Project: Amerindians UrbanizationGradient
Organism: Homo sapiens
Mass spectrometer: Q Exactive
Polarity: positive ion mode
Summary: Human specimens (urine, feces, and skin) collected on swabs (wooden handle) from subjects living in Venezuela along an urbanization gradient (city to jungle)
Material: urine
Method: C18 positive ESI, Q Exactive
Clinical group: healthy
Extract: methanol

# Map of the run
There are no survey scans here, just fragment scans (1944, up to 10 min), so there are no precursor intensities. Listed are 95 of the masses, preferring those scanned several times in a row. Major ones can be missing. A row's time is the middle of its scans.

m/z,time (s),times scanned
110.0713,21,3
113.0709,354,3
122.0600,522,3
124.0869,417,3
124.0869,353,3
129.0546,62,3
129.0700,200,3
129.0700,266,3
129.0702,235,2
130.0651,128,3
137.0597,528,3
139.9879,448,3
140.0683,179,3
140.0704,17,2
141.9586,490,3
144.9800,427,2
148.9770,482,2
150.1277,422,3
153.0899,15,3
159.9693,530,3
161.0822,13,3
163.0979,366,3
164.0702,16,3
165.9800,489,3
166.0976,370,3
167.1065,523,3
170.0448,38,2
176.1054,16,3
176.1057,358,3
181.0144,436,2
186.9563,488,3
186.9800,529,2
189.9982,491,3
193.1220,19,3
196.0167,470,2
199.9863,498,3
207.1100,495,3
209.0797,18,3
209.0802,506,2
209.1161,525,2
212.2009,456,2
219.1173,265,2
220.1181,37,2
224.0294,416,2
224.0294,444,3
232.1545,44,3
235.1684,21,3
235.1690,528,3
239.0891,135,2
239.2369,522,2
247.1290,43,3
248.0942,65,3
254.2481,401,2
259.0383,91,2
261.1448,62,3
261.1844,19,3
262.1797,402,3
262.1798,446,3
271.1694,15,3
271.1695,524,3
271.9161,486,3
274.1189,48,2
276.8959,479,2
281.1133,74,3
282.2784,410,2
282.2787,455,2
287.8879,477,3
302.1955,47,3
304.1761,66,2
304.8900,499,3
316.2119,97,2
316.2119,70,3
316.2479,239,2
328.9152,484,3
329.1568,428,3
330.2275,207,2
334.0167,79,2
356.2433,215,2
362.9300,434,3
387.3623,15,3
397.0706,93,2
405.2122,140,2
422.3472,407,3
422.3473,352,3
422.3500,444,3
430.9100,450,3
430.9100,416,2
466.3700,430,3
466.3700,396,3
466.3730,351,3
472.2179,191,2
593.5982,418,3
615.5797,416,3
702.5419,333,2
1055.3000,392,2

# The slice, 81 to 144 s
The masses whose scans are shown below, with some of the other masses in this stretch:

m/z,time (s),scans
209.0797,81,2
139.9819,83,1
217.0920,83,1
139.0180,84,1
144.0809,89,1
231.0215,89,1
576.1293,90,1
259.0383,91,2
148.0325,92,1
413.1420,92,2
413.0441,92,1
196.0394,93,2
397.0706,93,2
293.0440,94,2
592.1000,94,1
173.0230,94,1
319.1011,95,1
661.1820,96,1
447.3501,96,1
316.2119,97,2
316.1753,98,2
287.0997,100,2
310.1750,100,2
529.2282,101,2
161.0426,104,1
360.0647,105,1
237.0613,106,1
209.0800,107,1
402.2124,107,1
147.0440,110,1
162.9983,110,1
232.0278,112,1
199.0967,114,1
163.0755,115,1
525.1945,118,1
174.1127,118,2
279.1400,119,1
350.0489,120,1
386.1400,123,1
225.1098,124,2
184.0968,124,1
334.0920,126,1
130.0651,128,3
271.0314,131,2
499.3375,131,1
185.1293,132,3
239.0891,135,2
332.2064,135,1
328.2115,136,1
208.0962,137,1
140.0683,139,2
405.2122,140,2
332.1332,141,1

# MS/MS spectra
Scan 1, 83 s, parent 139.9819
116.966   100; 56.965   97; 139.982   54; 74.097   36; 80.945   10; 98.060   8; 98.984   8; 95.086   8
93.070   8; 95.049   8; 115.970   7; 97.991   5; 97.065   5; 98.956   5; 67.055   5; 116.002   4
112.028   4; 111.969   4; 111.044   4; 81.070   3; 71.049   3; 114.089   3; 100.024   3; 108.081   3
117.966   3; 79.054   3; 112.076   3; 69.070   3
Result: Reads as inorganic or metal-containing ion. Confidence 0.80.

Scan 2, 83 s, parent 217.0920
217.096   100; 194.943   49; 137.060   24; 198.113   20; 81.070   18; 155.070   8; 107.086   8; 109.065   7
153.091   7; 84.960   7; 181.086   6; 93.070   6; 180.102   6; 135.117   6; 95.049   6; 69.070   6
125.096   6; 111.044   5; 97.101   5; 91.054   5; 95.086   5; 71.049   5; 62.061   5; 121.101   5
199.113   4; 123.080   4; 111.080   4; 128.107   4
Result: By mass alone: 62.061 C2H8NO+. No confident formula. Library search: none.

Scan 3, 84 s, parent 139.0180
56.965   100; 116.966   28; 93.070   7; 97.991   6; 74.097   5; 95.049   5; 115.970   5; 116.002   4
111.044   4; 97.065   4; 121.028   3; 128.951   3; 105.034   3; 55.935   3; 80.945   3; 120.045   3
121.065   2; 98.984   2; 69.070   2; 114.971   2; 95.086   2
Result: Reads as calcium adduct ion (CaC4H7N2O+). Confidence 0.55.

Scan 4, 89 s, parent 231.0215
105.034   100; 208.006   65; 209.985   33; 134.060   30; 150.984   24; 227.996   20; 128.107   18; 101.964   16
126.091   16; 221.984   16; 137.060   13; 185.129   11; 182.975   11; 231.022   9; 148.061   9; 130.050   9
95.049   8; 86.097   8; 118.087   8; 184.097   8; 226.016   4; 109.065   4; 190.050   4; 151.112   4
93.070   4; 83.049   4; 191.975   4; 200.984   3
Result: No confident formula. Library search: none.

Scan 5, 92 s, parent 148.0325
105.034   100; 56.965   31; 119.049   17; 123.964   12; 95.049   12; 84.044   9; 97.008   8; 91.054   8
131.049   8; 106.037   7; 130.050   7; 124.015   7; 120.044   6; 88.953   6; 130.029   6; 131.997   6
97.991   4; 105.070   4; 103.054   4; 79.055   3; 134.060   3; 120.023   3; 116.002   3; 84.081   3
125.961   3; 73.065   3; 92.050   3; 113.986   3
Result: No confident formula. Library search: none.

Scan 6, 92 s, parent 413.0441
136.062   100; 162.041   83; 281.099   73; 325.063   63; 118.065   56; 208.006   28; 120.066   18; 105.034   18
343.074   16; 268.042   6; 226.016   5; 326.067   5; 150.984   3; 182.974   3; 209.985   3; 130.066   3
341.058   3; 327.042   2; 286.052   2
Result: By mass alone: 120.066 C4H10NO3+, 118.065 C8H8N+. No confident formula. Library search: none.

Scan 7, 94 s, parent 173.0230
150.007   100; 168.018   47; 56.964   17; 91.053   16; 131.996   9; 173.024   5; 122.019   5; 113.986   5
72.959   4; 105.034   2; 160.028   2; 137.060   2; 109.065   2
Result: Ion formula C10H5O3+; adduct and structure open. May be an in-source fragment. Much of the strong signal is not assigned to this ion.

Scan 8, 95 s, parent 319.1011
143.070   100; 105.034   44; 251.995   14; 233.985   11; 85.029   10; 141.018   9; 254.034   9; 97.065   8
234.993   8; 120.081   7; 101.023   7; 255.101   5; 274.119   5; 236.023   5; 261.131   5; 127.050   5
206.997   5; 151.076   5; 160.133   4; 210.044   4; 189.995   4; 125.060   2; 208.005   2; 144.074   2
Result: By mass alone: 101.023 C4H5O3+, 85.029 C4H5O2+. No confident formula. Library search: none.

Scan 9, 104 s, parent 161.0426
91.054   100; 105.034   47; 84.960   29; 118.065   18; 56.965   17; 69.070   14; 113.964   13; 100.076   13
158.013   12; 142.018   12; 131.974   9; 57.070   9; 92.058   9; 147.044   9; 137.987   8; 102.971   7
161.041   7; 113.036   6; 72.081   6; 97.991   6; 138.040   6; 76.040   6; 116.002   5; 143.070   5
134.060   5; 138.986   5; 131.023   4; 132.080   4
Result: No confident formula. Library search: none.

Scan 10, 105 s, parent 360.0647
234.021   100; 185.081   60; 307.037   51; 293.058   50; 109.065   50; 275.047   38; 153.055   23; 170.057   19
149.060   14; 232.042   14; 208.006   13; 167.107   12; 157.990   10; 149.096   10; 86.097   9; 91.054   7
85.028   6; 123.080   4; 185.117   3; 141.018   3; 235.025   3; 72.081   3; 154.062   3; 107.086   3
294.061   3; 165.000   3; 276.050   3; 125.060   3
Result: Candidate ion formulas, none certain: C16H14N3O5S+ 0.75. If right, neutral C16H13N3O5S, [M+H]+. Under C16H14N3O5S+: assigned product ions: 307.037 C13H11N2O5S+, 293.058 C13H13N2O4S+, 275.047 C13H11N2O3S+, 234.021 C11H8NO3S+, 232.042 C12H10NO2S+, 208.006 C9H6NO3S+, 157.990 C5H4NO3S+, 153.055 C8H9O3+, 149.060 C9H9O2+, 109.065 C7H9O+, 91.054 C7H7+, 85.028 C4H5O2+. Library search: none.

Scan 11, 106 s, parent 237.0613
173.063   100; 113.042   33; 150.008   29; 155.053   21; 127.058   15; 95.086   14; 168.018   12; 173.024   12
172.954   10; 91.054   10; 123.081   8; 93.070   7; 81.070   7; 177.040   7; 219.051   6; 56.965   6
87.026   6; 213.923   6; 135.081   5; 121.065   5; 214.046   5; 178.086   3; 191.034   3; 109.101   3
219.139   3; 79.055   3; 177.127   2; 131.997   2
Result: Candidate ion formulas, none certain: C9H17O3S2+ 0.64. If right, neutral C9H16O3S2, [M+H]+. Under C9H17O3S2+: assigned product ions: 219.051 C9H15O2S2+, 177.040 C7H13OS2+, 173.063 C8H13O2S+, 155.053 C8H11OS+, 135.081 C9H11O+, 127.058 C7H11S+, 123.081 C8H11O+, 121.065 C8H9O+, 113.042 C6H9S+, 95.086 C7H11+, 93.070 C7H9+, 91.054 C7H7+, 87.026 C4H7S+, 81.070 C6H9+. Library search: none.

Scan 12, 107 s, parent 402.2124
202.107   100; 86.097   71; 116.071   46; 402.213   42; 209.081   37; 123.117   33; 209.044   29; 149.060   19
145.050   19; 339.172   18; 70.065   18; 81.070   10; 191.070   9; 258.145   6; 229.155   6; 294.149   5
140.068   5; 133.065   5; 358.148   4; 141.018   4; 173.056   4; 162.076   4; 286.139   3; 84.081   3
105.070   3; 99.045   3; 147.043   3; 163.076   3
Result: C19H32NO8+; most likely C19H31NO8 as [M+H]+. No structure assigned. Confidence 0.90. Class: Carboxylic acids and derivatives. A better scan would help confirm this.
Candidates for C19H31NO8 [M+H]+, with the chance of each:
  CC1(C)CC(OC(=O)CCC(=O)O)CC(C)(C)N1CCOC(=O)CCC(=O)O (in silico) 0.18
  other 0.82
Peak formulas, by exact mass:
  70.065 C4H8N+
  81.070 C6H9+
  86.097 C5H12N+
  116.071 C5H10NO2+
  123.117 C9H15+
  133.065 C9H9O+
  145.050 C6H9O4+
  149.060 C9H9O2+
  191.070 C11H11O3+
  202.107 C9H16NO4+
  209.044 C10H9O5+
  209.081 C11H13O4+
  402.213 C19H32NO8+ (precursor)

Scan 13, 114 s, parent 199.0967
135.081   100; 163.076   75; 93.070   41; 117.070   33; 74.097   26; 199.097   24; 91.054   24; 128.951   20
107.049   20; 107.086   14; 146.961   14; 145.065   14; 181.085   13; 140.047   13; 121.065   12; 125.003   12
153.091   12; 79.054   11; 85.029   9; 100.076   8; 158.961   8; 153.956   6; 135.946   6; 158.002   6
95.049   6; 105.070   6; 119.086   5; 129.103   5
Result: Ion formula C10H15O4+; adduct and structure open. Confidence 1.00.
Peak formulas, by exact mass:
  79.054 C6H7+
  85.029 C4H5O2+
  91.054 C7H7+
  93.070 C7H9+
  95.049 C6H7O+
  105.070 C8H9+
  107.049 C7H7O+
  107.086 C8H11+
  117.070 C9H9+
  119.086 C9H11+
  121.065 C8H9O+
  135.081 C9H11O+
  140.047 C7H8O3+•
  145.065 C10H9O+
  153.091 C9H13O2+
  163.076 C10H11O2+
  181.085 C10H13O3+
  199.097 C10H15O4+ (precursor)

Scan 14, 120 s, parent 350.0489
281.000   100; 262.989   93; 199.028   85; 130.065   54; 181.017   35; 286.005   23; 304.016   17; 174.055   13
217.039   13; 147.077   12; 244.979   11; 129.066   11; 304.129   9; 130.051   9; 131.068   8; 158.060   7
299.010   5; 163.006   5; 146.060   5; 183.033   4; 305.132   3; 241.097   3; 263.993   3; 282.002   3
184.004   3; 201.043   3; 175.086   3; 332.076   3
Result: By mass alone: 147.077 C5H11N2O3+, 130.065 C9H8N+, 130.051 C5H8NO3+, 129.066 C5H9N2O2+. No confident formula. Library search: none.

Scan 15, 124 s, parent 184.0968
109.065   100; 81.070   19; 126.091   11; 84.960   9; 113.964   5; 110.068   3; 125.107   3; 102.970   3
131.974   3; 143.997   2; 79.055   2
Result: Tentative composition C9H14NO3+. Confidence 0.72. Class: Carboxylic acids and derivatives.
Candidates for C9H13NO3 [M+H]+, with the chance of each:
  O=C(O)CNC(=O)C=C1CCCC1 (in silico) 0.09
  3,4,5,6-Tetrahydrohippurate, O=C(O)CNC(=O)C1=CCCCC1 0.06
  other 0.85
Peak formulas, by exact mass:
  81.070 C6H9+
  109.065 C7H9O+
  126.091 C7H12NO+

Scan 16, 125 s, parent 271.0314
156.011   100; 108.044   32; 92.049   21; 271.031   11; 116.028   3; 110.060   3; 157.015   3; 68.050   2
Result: C9H10N4O2S2, seen as [M+H]+. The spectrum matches sulfamethizole, Cc1nnc(NS(=O)(=O)c2ccc(N)cc2)s1 (MSI level 2). Belongs to Benzene and substituted derivatives.
Peak formulas, by exact mass:
  92.049 C6H6N+
  108.044 C6H6NO+
  110.060 C6H8NO+
  116.028 C3H6N3S+
  156.011 C6H6NO2S+
  271.031 C9H11N4O2S2+ (precursor)

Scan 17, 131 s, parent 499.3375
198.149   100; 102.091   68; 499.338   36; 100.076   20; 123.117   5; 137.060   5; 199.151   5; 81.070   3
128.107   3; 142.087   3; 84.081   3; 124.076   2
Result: By mass alone: 123.117 C9H15+. Candidate ion formulas, none certain: C26H47N2O7+ 0.48. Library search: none.

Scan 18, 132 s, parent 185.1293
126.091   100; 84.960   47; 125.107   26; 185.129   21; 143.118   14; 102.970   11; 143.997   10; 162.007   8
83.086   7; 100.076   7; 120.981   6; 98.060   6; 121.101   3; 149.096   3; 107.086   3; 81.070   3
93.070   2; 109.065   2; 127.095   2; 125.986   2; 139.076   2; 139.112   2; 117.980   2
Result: C9H17N2O2+; most likely C9H16N2O2 as [M+H]+. No structure assigned. Confidence 0.93.
Candidates for C9H16N2O2 [M+H]+, with the chance of each:
  N-[3-(2-oxopyrrolidin-1-yl)propyl]acetamide, CC(=O)NCCCN1CCCC1=O 0.49
  other 0.51
Peak formulas, by exact mass:
  83.086 C6H11+
  98.060 C5H8NO+
  100.076 C5H10NO+
  125.107 C7H13N2+
  126.091 C7H12NO+
  143.118 C7H15N2O+
  185.129 C9H17N2O2+ (precursor)

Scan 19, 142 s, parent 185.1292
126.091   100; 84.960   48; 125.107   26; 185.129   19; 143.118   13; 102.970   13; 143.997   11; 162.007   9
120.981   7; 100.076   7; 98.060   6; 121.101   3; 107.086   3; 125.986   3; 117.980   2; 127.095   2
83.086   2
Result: C9H17N2O2+; most likely C9H16N2O2 as [M+H]+. No structure assigned. Confidence 0.93.
Candidates for C9H16N2O2 [M+H]+, with the chance of each:
  N-[3-(2-oxopyrrolidin-1-yl)propyl]acetamide, CC(=O)NCCCN1CCCC1=O 0.49
  other 0.51
Peak formulas, by exact mass:
  98.060 C5H8NO+
  100.076 C5H10NO+
  125.107 C7H13N2+
  126.091 C7H12NO+
  143.118 C7H15N2O+
  185.129 C9H17N2O2+ (precursor)

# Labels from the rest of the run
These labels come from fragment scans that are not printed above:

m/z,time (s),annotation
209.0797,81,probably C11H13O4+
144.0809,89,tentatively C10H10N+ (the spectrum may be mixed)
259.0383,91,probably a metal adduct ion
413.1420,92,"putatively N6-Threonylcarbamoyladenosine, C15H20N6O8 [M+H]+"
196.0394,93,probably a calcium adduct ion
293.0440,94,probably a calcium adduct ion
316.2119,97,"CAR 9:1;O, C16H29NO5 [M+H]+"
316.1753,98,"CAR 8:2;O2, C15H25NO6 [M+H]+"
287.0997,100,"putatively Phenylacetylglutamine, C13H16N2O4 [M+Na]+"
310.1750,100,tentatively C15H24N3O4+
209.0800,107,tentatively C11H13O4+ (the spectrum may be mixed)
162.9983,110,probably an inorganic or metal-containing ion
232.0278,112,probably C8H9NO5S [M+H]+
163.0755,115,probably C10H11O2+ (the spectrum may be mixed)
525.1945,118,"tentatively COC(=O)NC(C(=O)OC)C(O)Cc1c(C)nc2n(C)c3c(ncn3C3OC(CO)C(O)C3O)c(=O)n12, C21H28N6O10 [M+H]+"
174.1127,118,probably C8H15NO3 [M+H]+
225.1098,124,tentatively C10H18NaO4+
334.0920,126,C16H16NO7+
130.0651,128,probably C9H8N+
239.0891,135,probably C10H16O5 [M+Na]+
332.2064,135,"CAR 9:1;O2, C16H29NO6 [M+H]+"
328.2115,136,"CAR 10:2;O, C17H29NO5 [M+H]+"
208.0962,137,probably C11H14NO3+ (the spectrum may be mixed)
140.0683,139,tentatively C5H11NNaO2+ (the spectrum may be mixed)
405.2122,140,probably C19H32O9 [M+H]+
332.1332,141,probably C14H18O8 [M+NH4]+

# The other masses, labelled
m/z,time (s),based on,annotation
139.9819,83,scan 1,probably an inorganic or metal-containing ion
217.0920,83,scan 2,unlabelled
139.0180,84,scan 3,probably a calcium adduct ion
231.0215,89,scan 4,unlabelled
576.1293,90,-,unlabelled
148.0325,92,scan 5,unlabelled
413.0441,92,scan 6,unlabelled
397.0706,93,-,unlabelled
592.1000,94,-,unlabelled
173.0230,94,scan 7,probably C10H5O3+ (the spectrum may be mixed)
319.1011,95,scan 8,unlabelled
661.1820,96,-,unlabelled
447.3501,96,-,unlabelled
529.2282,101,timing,probably [2M+H]+ of the molecule that gives 287.0997 (putatively Phenylacetylglutamine)
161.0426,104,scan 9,unlabelled
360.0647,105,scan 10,unlabelled
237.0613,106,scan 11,unlabelled
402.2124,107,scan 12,probably C19H31NO8 [M+H]+
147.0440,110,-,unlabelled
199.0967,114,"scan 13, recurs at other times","C10H15O4+ (perhaps background, or a peak's tail)"
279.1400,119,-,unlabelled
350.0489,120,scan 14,unlabelled
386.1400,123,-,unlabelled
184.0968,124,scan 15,tentatively C9H14NO3+
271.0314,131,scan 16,"putatively sulfamethizole, C9H10N4O2S2 [M+H]+, often an added standard"
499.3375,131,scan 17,unlabelled
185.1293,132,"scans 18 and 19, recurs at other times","probably C9H16N2O2 [M+H]+ (perhaps background, or a peak's tail)"

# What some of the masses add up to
- At 100 s, 2 masses probably come from one molecule, putatively Phenylacetylglutamine (C13H16N2O4): 287.0997 [M+Na]+ and 529.2282 [2M+H]+.